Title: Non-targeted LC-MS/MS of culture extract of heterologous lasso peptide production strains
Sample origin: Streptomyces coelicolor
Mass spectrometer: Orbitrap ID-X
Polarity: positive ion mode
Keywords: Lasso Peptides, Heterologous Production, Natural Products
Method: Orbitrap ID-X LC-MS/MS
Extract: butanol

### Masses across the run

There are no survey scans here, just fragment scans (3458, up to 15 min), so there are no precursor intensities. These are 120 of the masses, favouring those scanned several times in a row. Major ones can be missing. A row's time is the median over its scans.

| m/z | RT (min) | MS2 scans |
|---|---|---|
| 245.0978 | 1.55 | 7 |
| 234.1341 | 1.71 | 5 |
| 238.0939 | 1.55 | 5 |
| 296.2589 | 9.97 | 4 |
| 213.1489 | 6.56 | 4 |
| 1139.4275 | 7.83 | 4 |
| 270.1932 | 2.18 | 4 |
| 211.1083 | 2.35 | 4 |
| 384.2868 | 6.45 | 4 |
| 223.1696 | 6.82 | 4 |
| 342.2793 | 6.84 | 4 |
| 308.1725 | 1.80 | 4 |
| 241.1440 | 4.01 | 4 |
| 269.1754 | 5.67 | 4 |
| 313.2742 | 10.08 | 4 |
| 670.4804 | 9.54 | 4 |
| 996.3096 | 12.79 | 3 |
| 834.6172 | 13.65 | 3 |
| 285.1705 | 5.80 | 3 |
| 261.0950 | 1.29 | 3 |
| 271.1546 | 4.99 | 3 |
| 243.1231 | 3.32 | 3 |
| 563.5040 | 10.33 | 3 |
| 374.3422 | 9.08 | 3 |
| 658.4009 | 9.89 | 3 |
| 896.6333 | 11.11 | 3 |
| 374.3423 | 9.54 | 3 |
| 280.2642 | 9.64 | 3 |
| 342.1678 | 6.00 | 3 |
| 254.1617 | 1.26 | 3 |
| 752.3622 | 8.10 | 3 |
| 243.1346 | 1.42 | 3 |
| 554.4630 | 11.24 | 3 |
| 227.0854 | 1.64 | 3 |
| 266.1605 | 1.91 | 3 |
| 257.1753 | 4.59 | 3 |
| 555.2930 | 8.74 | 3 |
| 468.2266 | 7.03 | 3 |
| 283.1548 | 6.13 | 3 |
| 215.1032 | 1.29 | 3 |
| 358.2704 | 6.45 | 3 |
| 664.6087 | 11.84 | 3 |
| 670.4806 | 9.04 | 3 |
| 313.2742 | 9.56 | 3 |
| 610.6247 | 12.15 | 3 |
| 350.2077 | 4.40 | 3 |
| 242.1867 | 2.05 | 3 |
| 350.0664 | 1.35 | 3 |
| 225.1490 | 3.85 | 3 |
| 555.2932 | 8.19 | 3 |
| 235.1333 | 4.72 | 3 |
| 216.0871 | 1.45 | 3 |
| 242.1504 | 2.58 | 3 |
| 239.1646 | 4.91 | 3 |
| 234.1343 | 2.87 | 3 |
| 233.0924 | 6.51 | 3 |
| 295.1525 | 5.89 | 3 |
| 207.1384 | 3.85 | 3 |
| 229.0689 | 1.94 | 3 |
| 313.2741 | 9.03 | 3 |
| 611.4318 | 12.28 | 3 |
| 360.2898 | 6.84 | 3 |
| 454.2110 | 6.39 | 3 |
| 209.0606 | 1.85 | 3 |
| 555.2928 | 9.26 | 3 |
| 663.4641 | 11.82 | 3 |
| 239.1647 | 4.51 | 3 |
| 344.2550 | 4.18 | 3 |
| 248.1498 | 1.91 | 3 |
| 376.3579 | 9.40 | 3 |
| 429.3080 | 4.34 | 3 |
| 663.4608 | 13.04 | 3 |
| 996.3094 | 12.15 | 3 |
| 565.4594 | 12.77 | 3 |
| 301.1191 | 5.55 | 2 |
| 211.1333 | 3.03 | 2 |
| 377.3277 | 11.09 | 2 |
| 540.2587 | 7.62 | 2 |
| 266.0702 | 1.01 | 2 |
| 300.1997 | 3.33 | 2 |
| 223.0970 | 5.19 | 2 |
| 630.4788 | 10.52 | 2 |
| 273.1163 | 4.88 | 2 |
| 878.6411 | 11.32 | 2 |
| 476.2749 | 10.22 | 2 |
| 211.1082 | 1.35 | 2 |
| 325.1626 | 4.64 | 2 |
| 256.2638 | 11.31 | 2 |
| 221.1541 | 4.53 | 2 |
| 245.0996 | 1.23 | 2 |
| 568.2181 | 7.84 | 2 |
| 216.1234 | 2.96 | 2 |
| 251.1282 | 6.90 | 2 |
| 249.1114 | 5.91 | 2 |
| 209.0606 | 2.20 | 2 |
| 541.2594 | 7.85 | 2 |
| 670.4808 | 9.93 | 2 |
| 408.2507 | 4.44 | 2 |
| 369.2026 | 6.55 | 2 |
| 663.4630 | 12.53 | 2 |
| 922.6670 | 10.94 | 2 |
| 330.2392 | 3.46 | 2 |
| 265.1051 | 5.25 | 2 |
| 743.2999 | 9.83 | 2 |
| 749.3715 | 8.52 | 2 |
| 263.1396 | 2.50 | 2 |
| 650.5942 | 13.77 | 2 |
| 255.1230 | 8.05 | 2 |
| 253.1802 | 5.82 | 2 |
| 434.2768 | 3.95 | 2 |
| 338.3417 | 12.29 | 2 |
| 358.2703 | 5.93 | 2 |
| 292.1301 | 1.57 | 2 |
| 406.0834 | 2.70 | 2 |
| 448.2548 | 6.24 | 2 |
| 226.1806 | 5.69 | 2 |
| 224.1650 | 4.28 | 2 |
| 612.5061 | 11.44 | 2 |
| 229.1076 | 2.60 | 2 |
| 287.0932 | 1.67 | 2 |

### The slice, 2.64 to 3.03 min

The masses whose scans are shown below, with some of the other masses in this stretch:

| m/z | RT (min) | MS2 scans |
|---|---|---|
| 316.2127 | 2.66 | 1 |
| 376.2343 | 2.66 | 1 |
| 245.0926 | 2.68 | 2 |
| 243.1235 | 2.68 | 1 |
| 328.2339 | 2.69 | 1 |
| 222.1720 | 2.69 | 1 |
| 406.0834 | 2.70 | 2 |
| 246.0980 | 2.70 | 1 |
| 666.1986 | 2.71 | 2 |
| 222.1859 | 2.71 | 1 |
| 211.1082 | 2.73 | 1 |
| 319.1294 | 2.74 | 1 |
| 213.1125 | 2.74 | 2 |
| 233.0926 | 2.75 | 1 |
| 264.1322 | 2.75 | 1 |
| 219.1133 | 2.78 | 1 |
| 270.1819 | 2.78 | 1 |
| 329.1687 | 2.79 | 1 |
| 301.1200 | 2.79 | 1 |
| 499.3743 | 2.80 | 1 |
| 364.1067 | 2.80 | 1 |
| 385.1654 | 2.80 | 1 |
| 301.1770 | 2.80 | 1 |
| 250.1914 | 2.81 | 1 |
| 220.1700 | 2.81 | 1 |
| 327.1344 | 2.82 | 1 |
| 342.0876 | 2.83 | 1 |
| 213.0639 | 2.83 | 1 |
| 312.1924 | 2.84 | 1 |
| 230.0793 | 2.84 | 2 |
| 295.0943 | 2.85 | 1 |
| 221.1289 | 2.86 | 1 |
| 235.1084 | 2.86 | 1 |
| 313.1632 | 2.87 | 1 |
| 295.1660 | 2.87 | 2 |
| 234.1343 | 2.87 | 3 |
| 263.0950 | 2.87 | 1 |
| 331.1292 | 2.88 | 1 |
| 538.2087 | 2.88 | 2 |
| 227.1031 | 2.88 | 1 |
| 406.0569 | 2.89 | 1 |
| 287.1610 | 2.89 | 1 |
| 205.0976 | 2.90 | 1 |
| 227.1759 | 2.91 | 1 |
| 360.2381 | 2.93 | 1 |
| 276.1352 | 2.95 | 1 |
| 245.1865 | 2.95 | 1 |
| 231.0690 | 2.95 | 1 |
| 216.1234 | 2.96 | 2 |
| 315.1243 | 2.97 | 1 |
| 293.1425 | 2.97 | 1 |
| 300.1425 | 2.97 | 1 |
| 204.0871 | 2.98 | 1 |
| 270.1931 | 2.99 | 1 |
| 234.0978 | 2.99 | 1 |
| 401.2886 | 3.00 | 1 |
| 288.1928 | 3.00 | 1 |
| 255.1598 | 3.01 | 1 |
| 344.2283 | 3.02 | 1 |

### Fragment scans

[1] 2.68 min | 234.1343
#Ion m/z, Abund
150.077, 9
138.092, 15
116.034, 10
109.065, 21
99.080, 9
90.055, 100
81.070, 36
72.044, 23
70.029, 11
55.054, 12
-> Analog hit: pantothenic acid | CC(C)(CO)C(O)C(=O)NCCC(=O)O | [M+H]+ | delta +14.0157 | +CH2. Formula C10H19NO5, [M+H]+. Reads as one more CH2 (methylated form or homolog). The scaffold is a hypothesis.
Assigned peaks: 55.054: C4H7+ loss of C6H13NO5; 70.029: C3H4NO+ loss of C7H16O4; 72.044: C3H6NO+ loss of C7H14O4; 81.070: C6H9+ loss of C4H11NO5; 90.055: C3H8NO2+ loss of C7H12O3; 99.080: C6H11O+ loss of C4H9NO4; 109.065: C7H9O+; 116.034: C4H6NO3+ loss of C6H14O2; 138.092: C8H12NO+

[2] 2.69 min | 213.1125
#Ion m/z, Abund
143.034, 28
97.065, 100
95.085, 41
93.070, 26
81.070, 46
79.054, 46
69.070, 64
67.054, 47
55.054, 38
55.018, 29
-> The ion is best explained as C11H17O4+.
Assigned peaks: 55.018: C3H3O+ loss of C8H14O3; 55.054: C4H7+ loss of C7H10O4; 67.054: C5H7+ loss of C6H10O4; 69.070: C5H9+ loss of C6H8O4; 79.054: C6H7+ loss of C5H10O4; 81.070: C6H9+ loss of C5H8O4; 93.070: C7H9+ loss of C4H8O4; 95.085: C7H11+ loss of C4H6O4; 97.065: C6H9O+ loss of C5H8O3; 143.034: C6H7O4+ loss of C5H10

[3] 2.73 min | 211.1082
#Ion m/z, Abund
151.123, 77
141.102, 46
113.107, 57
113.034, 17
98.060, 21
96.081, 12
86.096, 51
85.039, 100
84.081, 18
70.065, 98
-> Ion C10H15N2O3+, likely [M+H]+ of C10H14N2O3; structure open. Likely class: Carboxylic acids and derivatives.
Assigned peaks: 70.065: C4H8N+ loss of C6H7NO3; 84.081: C5H10N+ loss of C5H5NO3; 85.039: C3H5N2O+ loss of C7H10O2; 86.096: C5H12N+ loss of C5H3NO3; 96.081: C6H10N+ loss of C4H5NO3; 98.060: C5H8NO+ loss of C5H7NO2; 113.034: C4H5N2O2+ loss of C6H10O; 113.107: C6H13N2+ loss of C4H2O3; 141.102: C7H13N2O+ loss of C3H2O2
Structure candidates for C10H14N2O3 [M+H]+, most likely first: 0.06 CC(=O)N1C(=O)C2CCCN2C(=O)C1C; 0.04 Cyclic-Pro-hyp, O=C1C2CC(O)CN2C(=O)C2CCCN12; 0.90 none of these

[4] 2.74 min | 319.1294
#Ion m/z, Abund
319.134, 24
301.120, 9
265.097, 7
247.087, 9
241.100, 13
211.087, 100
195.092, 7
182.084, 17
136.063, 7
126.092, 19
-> Ion C16H19N2O5+, likely [M+H]+ of C16H18N2O5; structure open.
Assigned peaks: 126.092: C7H12NO+ loss of C9H7NO4; 182.084: C12H10N2+•; 195.092: C13H11N2+ loss of C3H8O5; 211.087: C13H11N2O+ loss of C3H8O4; 247.087: C16H11N2O+; 265.097: C16H13N2O2+ loss of 3 H2O
Structure candidates for C16H18N2O5 [M+H]+, most likely first: 0.16 1-(1H-perimidin-2-yl)pentane-1,2,3,4,5-pentol, OCC(O)C(O)C(O)C(O)C1=Nc2cccc3cccc(c23)N1; 0.13 1-(9H-pyrido[3,4-b]indol-1-yl)pentane-1,2,3,4,5-pentol, OCC(O)C(O)C(O)C(O)c1nccc2c1[nH]c1ccccc12 (in silico); 0.13 1-(1H-benzo[f]benzimidazol-2-yl)pentane-1,2,3,4,5-pentol, OCC(O)C(O)C(O)C(O)c1nc2cc3ccccc3cc2[nH]1; 0.06 OCc1cc2c([nH]c3ccccc32)c(C(O)C(O)C(O)CO)n1; 0.52 none of these

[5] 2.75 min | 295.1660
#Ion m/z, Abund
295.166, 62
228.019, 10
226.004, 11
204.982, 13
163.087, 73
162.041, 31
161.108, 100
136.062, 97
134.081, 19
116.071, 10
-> [M+H]+ of C15H22N2O4; probably H-Tyr-Leu-OH, CC(C)CC(NC(=O)C(N)Cc1ccc(O)cc1)C(=O)O or a near isomer. This scan alone may not settle the call.
Assigned peaks: 116.071: C5H10NO2+ loss of C10H13NO2; 134.081: C5H12NO3+ loss of C10H11NO; 161.108: C10H13N2+ loss of C5H10O4; 163.087: C9H11N2O+ loss of C6H12O3; 295.166: precursor
Structure candidates for C15H22N2O4 [M+H]+, most likely first: 0.36 H-Tyr-Leu-OH, CC(C)CC(NC(=O)C(N)Cc1ccc(O)cc1)C(=O)O; 0.08 H-Tyr-Ile-OH, CCC(C)C(NC(=O)C(N)Cc1ccc(O)cc1)C(=O)O; 0.56 none of these

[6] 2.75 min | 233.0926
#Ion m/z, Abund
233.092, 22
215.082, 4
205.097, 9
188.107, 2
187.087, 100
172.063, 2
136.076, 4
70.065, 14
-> Ion formula C12H13N2O3+; adduct and structure open.
Assigned peaks: 70.065: C4H8N+ loss of C8H5NO3; 187.087: C11H11N2O+ loss of CH2O2; 205.097: C11H13N2O2+ loss of CO; 233.092: precursor

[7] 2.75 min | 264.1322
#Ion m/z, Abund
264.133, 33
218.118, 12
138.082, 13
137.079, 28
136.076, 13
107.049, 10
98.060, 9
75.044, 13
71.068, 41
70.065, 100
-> Ion formula probably C11H19N3NaO3+. Another ion of the same compound would help confirm this.
Assigned peaks: 70.065: C4H8N+ loss of C7H11N2NaO3; 75.044: C3H7O2+ loss of C8H12N3NaO; 98.060: C5H8NO+ loss of C6H11N2NaO2; 107.049: C7H7O+ loss of C4H12N3NaO2; 136.076: C8H10NO+ loss of C3H9N2NaO2; 264.133: precursor

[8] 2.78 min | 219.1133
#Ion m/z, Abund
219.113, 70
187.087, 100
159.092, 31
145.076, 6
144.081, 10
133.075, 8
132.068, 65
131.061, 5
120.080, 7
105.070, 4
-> Ion C12H15N2O2+, likely [M+H]+ of C12H14N2O2; structure open.
Assigned peaks: 120.080: C8H10N+ loss of C4H5NO2; 131.061: C8H7N2+ loss of C4H8O2; 132.068: C8H8N2+•; 133.075: C8H9N2+ loss of C4H6O2; 144.081: C10H10N+ loss of C2H5NO2; 145.076: C9H9N2+ loss of C3H6O2; 159.092: C10H11N2+ loss of C2H4O2; 187.087: C11H11N2O+ loss of CH4O; 219.113: precursor
Structure candidates for C12H14N2O2 [M+H]+, most likely first: 0.20 methyl 4-(1H-benzimidazol-2-yl)butanoate, COC(=O)CCCc1nc2ccccc2[nH]1; 0.80 none of these

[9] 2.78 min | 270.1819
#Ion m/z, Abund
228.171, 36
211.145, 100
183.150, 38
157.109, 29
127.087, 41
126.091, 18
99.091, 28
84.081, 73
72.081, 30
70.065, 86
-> Ion C13H24N3O3+, likely [M+H]+ of C13H23N3O3; structure open. Likely class: Carboxylic acids and derivatives.
Assigned peaks: 70.065: C4H8N+; 72.081: C4H10N+ loss of C9H14N2O3; 84.081: C5H10N+ loss of C8H14N2O3; 99.091: C5H11N2+ loss of C8H13NO3; 126.091: C7H12NO+ loss of C6H12N2O2; 127.087: C6H11N2O+ loss of C7H13NO2; 183.150: C10H19N2O+ loss of C3H5NO2; 211.145: C11H19N2O2+ loss of C2H5NO; 228.171: C11H22N3O2+ loss of C2H2O
Structure candidates for C13H23N3O3 [M+H]+, most likely first: 0.05 CC(=O)NCCCC1NC(=O)C(CC(C)C)NC1=O (in silico); 0.05 CC(=O)NCCCCC1NC(=O)C(C(C)C)NC1=O (in silico); 0.90 none of these

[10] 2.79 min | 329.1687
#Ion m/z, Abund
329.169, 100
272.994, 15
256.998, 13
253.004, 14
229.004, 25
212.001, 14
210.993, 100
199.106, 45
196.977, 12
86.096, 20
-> Small ions: 86.096 C5H12N+. Possible markers: 86.096 (leucine or isoleucine immonium).

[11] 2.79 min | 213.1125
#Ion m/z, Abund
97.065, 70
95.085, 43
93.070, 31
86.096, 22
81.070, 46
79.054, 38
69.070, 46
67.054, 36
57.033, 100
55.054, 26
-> The ion is best explained as C11H17O4+.
Assigned peaks: 55.054: C4H7+ loss of C7H10O4; 57.033: C3H5O+ loss of C8H12O3; 67.054: C5H7+ loss of C6H10O4; 69.070: C5H9+ loss of C6H8O4; 79.054: C6H7+ loss of C5H10O4; 81.070: C6H9+ loss of C5H8O4; 93.070: C7H9+ loss of C4H8O4; 95.085: C7H11+ loss of C4H6O4; 97.065: C6H9O+ loss of C5H8O3

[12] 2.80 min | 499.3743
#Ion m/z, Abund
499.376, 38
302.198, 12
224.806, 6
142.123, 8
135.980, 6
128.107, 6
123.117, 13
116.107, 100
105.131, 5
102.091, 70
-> Ion C27H51N2O6+, likely [M+H]+ of C27H50N2O6; structure open.
Assigned peaks: 102.091: C5H12NO+; 116.107: C6H14NO+; 123.117: C9H15+; 128.107: C7H14NO+; 142.123: C8H16NO+; 499.376: precursor

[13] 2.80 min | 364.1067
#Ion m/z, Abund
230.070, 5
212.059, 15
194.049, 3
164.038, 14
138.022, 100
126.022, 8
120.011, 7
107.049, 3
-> Candidate ion formulas, none certain: C14H22NO8S+ 0.60. Assuming C14H22NO8S+: assigned product ions: 230.070 C6H16NO6S+, 212.059 C6H14NO5S+, 164.038 C5H10NO3S+.

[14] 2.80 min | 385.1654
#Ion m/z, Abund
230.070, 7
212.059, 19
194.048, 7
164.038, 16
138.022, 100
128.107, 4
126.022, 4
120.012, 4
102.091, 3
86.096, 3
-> No annotation.

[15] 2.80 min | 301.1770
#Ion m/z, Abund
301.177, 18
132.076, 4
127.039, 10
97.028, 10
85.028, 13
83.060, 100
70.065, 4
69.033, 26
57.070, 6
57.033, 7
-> Small ions: 127.039 C6H7O3+, 97.028 C5H5O2+, 85.028 C4H5O2+, 83.060 C4H7N2+, 69.033 C4H5O+, 57.070 C4H9+, 57.033 C3H5O+. Candidate ion formulas, none certain: C14H25N2O5+ 0.28.

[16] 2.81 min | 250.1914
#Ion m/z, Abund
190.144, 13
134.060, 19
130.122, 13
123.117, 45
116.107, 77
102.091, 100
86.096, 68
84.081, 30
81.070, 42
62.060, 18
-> Candidate ion formulas, none certain: C14H24N3O+ 0.52. If right, neutral C14H23N3O, [M+H]+. Assuming C14H24N3O+: fragments: 134.060 C8H8NO+, 130.122 C7H16NO+, 123.117 C9H15+, 116.107 C6H14NO+, 102.091 C5H12NO+, 86.096 C5H12N+, 84.081 C5H10N+, 81.070 C6H9+, 62.060 C2H8NO+.

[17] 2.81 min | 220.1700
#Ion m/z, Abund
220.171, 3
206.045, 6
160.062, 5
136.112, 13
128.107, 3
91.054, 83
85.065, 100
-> Ion formula C14H22NO+; adduct and structure open.
Assigned peaks: 85.065: C5H9O+ loss of C9H13N; 91.054: C7H7+ loss of C7H15NO; 136.112: C9H14N+ loss of C5H8O; 220.171: precursor
Structure candidates, most likely first: 0.14 CC(=O)CCC[N+](C)(C)Cc1ccccc1 as [M]+ (in silico); 0.12 5-[benzyl(ethyl)amino]pentan-2-one, CCN(CCCC(C)=O)Cc1ccccc1 as [M+H]+; 0.74 none of these

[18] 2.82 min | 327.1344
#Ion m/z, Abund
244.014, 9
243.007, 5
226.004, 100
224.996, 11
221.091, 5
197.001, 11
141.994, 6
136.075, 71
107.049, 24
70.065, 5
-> Ion C18H19N2O4+, likely [M+H]+ of C18H18N2O4; structure open. Much of the strong signal is not assigned to this ion.

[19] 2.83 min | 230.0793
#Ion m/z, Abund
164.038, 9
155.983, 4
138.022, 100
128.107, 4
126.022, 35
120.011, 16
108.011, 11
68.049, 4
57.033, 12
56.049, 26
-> Small ions: 57.033 C3H5O+, 56.049 C3H6N+.

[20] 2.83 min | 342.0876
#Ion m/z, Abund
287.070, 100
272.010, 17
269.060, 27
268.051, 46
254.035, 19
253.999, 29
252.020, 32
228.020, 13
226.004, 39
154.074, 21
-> No confident match or formula.

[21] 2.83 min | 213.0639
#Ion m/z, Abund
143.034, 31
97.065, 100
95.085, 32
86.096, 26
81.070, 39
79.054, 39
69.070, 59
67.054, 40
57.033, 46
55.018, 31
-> Small ions: 143.034 C6H7O4+, 97.065 C6H9O+, 81.070 C6H9+, 79.054 C6H7+, 67.054 C5H7+, 57.033 C3H5O+, 55.018 C3H3O+. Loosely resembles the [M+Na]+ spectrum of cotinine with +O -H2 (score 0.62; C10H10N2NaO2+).

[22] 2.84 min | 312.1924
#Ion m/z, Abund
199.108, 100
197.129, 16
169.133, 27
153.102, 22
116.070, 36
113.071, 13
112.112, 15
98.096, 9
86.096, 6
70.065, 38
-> Ion C15H26N3O4+, likely [M+H]+ of C15H25N3O4; structure open.
Assigned peaks: 70.065: C4H8N+; 86.096: C5H12N+; 98.096: C6H12N+; 112.112: C7H14N+; 113.071: C5H9N2O+ loss of C10H17NO3; 116.070: C5H10NO2+ loss of C10H16N2O2; 153.102: C8H13N2O+ loss of C7H13NO3; 169.133: C9H17N2O+ loss of C6H9NO3; 197.129: C10H17N2O2+ loss of C5H9NO2; 199.108: C9H15N2O3+ loss of C6H11NO
Structure candidates for C15H25N3O4 [M+H]+, most likely first: 0.14 CC(C)CC1NC(C)N(CC(=O)N2CCCC2C(=O)O)C1=O (in silico); 0.03 CC=C(NC(=O)C(N)CC(C)C)C(=O)N1CCCC1C(=O)O (in silico); 0.83 none of these

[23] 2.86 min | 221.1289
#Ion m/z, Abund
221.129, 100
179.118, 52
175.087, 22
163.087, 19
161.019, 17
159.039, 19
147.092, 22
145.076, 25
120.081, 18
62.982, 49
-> Ion C12H17N2O2+, likely [M+H]+ of C12H16N2O2; structure open.
Assigned peaks: 120.081: C8H10N+ loss of C4H7NO2; 145.076: C9H9N2+ loss of C3H8O2; 147.092: C9H11N2+ loss of C3H6O2; 163.087: C9H11N2O+ loss of C3H6O; 175.087: C10H11N2O+ loss of C2H6O; 179.118: C10H15N2O+ loss of C2H2O; 221.129: precursor

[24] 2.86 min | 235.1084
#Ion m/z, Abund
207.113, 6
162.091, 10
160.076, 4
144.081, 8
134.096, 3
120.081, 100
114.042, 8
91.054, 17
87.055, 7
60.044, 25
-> Tentatively CYCLO(-PHE-SER), O=C1NC(Cc2ccccc2)C(=O)NC1CO or a related isomer (C12H14N2O3, [M+H]+).
Assigned peaks: 60.044: C2H6NO+ loss of C10H9NO2; 87.055: C3H7N2O+ loss of C9H8O2; 91.054: C7H7+ loss of C5H8N2O3; 120.081: C8H10N+ loss of C4H5NO3; 144.081: C10H10N+ loss of C2H5NO3; 162.091: C10H12NO+ loss of C2H3NO2; 207.113: C11H15N2O2+ loss of CO

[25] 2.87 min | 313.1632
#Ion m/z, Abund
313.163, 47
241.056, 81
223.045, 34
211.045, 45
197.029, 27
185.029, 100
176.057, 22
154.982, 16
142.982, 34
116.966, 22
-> No confident match or formula.

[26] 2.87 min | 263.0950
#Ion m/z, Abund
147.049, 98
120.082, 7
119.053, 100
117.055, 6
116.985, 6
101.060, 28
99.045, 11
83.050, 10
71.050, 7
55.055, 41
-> Small ions: 101.060 C5H9O2+, 99.045 C5H7O2+, 83.050 C5H7O+, 71.050 C4H7O+, 55.055 C4H7+.

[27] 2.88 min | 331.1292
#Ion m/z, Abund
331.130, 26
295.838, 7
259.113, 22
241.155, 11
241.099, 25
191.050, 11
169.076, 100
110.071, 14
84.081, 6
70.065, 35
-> Neutral losses: C6H10O5 to 169.076. Small ions: 110.071 C5H8N3+, 84.081 C5H10N+, 70.065 C4H8N+. Possible markers: 70.065 (proline immonium).

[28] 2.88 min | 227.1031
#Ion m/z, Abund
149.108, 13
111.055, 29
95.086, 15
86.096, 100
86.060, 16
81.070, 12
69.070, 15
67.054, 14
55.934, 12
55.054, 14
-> Ion formula probably C10H15N2O4+. Another ion of the same compound would help confirm this.
Assigned peaks: 55.054: C4H7+ loss of C6H8N2O4; 67.054: C5H7+ loss of C5H8N2O4; 69.070: C5H9+ loss of C5H6N2O4; 81.070: C6H9+ loss of C4H6N2O4; 86.060: C4H8NO+ loss of C6H7NO3; 86.096: C5H12N+ loss of C5H3NO4; 95.086: C7H11+ loss of C3H4N2O4; 111.055: C5H7N2O+ loss of C5H8O3; 149.108: C9H13N2+ loss of CH2O4

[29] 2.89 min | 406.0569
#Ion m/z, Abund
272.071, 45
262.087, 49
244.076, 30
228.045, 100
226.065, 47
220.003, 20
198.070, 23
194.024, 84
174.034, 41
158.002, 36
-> No confident match or formula.

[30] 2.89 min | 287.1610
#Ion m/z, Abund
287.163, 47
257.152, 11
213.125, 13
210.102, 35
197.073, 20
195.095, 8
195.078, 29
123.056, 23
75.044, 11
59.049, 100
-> Small ions: 75.044 C3H7O2+, 59.049 C3H7O+.

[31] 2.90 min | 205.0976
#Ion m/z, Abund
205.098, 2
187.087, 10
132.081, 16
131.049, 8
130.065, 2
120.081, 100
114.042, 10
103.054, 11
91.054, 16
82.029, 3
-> Ion C11H13N2O2+, likely [M+H]+ of C11H12N2O2; structure open.
Assigned peaks: 91.054: C7H7+ loss of C4H6N2O2; 103.054: C8H7+ loss of C3H6N2O2; 120.081: C8H10N+ loss of C3H3NO2; 131.049: C9H7O+ loss of C2H6N2O; 132.081: C9H10N+ loss of C2H3NO2; 187.087: C11H11N2O+ loss of H2O; 205.098: precursor
Structure candidates for C11H12N2O2 [M+H]+, most likely first: 0.44 O=C1CNC(=O)C(Cc2ccccc2)N1; 0.56 none of these

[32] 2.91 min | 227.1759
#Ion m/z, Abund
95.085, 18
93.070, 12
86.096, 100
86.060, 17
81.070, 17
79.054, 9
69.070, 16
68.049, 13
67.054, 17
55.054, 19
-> Ion C12H23N2O2+, likely [M+H]+ of C12H22N2O2; structure open. Likely class: Carboxylic acids and derivatives.
Assigned peaks: 55.054: C4H7+ loss of C8H16N2O2; 67.054: C5H7+ loss of C7H16N2O2; 68.049: C4H6N+ loss of C8H17NO2; 69.070: C5H9+ loss of C7H14N2O2; 79.054: C6H7+ loss of C6H16N2O2; 81.070: C6H9+ loss of C6H14N2O2; 86.060: C4H8NO+ loss of C8H15NO; 86.096: C5H12N+ loss of C7H11NO2; 93.070: C7H9+ loss of C5H14N2O2; 95.085: C7H11+ loss of C5H12N2O2
Structure candidates for C12H22N2O2 [M+H]+, most likely first: 0.28 Cyclo(L-leucyl-leucyl), CC(C)CC1NC(=O)C(CC(C)C)NC1=O; 0.04 Cyclo-(Leu-Ile), CCC(C)C1N=C(O)C(CC(C)C)N=C1O; 0.68 none of these

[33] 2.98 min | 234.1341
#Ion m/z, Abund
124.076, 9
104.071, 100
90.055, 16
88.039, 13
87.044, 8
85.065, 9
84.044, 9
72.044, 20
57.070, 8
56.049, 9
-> Tentatively Methyl pantothenate, COC(=O)CCNC(=O)C(O)C(C)(C)CO or a related isomer (C10H19NO5, [M+H]+).
Assigned peaks: 56.049: C3H6N+ loss of C7H14O5; 57.070: C4H9+ loss of C6H11NO5; 72.044: C3H6NO+ loss of C7H14O4; 84.044: C4H6NO+ loss of C6H14O4; 85.065: C5H9O+ loss of C5H11NO4; 87.044: C4H7O2+ loss of C6H13NO3; 88.039: C3H6NO2+ loss of C7H14O3; 90.055: C3H8NO2+ loss of C7H12O3; 104.071: C4H10NO2+ loss of C6H10O3; 124.076: C7H10NO+
Structure candidates for C10H19NO5 [M+H]+, most likely first: 0.43 Methyl pantothenate, COC(=O)CCNC(=O)C(O)C(C)(C)CO; 0.57 none of these

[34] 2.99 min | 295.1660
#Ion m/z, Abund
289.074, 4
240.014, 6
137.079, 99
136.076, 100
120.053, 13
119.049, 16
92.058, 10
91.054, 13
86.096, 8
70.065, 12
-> H-Tyr-Leu-OH, CC(C)CC(NC(=O)C(N)Cc1ccc(O)cc1)C(=O)O or a close isomer (C15H22N2O4, [M+H]+).
Assigned peaks: 70.065: C4H8N+; 86.096: C5H12N+; 91.054: C7H7+; 119.049: C8H7O+ loss of C7H16N2O3; 136.076: C8H10NO+ loss of C7H13NO3
Structure candidates for C15H22N2O4 [M+H]+, most likely first: 0.39 H-Tyr-Leu-OH, CC(C)CC(NC(=O)C(N)Cc1ccc(O)cc1)C(=O)O; 0.09 H-Tyr-Ile-OH, CCC(C)C(NC(=O)C(N)Cc1ccc(O)cc1)C(=O)O; 0.52 none of these

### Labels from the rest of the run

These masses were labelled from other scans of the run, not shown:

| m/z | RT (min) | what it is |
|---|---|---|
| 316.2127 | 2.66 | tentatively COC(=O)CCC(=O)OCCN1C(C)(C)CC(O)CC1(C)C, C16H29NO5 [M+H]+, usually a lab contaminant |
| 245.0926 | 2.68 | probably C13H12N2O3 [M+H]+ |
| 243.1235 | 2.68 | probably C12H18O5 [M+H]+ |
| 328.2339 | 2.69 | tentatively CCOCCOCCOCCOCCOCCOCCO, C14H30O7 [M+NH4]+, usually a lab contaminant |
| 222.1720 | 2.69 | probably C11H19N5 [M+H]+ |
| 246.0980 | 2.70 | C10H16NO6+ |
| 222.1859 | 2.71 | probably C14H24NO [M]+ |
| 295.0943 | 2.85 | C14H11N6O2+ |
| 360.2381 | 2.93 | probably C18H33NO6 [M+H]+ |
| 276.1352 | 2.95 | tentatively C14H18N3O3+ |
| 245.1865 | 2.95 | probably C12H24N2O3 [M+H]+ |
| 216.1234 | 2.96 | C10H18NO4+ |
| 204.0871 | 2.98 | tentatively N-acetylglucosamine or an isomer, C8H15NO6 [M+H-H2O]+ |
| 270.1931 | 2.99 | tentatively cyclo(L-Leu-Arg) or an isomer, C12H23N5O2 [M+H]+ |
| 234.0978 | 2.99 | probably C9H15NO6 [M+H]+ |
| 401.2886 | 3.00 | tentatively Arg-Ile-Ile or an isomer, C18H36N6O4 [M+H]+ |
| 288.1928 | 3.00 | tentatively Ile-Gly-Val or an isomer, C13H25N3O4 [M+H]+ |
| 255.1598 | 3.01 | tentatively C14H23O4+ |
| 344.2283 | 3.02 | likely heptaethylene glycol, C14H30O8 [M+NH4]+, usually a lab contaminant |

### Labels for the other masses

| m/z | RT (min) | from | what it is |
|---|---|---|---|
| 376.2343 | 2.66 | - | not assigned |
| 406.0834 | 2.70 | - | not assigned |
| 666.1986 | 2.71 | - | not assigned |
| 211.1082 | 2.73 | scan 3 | probably C10H14N2O3 [M+H]+ |
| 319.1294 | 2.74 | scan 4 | probably C16H18N2O5 [M+H]+ |
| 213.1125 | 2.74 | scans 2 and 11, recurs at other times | C11H17O4+ (perhaps background, or a peak's tail) |
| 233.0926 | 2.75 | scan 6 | C12H13N2O3+ |
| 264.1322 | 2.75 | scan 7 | tentatively C11H19N3NaO3+ |
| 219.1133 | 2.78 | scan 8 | probably C12H14N2O2 [M+H]+ |
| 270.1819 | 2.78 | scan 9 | probably C13H23N3O3 [M+H]+ |
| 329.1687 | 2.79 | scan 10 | not assigned |
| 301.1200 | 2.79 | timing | probably [M+H-H2O]+ of the molecule that gives 319.1294 (C16H18N2O5) |
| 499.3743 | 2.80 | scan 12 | probably C27H50N2O6 [M+H]+ |
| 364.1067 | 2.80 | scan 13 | not assigned |
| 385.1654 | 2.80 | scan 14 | not assigned |
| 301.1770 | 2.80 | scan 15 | not assigned |
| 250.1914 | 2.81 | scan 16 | not assigned |
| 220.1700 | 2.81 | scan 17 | C14H22NO+ |
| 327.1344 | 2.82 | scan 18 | probably C18H18N2O4 [M+H]+ (the spectrum may be mixed) |
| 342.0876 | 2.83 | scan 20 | not assigned |
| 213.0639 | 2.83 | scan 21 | not assigned |
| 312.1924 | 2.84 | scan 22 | probably C15H25N3O4 [M+H]+ |
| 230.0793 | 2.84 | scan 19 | not assigned |
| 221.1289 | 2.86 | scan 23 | probably C12H16N2O2 [M+H]+ |
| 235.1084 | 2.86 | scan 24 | tentatively CYCLO(-PHE-SER) or an isomer, C12H14N2O3 [M+H]+ |
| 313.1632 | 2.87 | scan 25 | not assigned |
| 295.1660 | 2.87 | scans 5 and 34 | likely H-Tyr-Leu-OH or an isomer, C15H22N2O4 [M+H]+ |
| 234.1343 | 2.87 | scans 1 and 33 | tentatively Methyl pantothenate or an isomer, C10H19NO5 [M+H]+ |
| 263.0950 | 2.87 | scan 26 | not assigned |
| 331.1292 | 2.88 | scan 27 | not assigned |
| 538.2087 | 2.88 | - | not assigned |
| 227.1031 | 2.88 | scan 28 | tentatively C10H15N2O4+ |
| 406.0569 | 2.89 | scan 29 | not assigned |
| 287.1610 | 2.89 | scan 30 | not assigned |
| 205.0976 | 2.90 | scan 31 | probably C11H12N2O2 [M+H]+ |
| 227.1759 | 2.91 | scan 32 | probably C12H22N2O2 [M+H]+ |
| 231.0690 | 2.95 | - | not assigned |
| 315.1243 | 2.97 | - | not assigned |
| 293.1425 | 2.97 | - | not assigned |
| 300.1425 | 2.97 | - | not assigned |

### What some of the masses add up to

- At 2.74 min, 2 masses probably come from one molecule, C16H18N2O5: 319.1294 [M+H]+ and 301.1200 [M+H-H2O]+.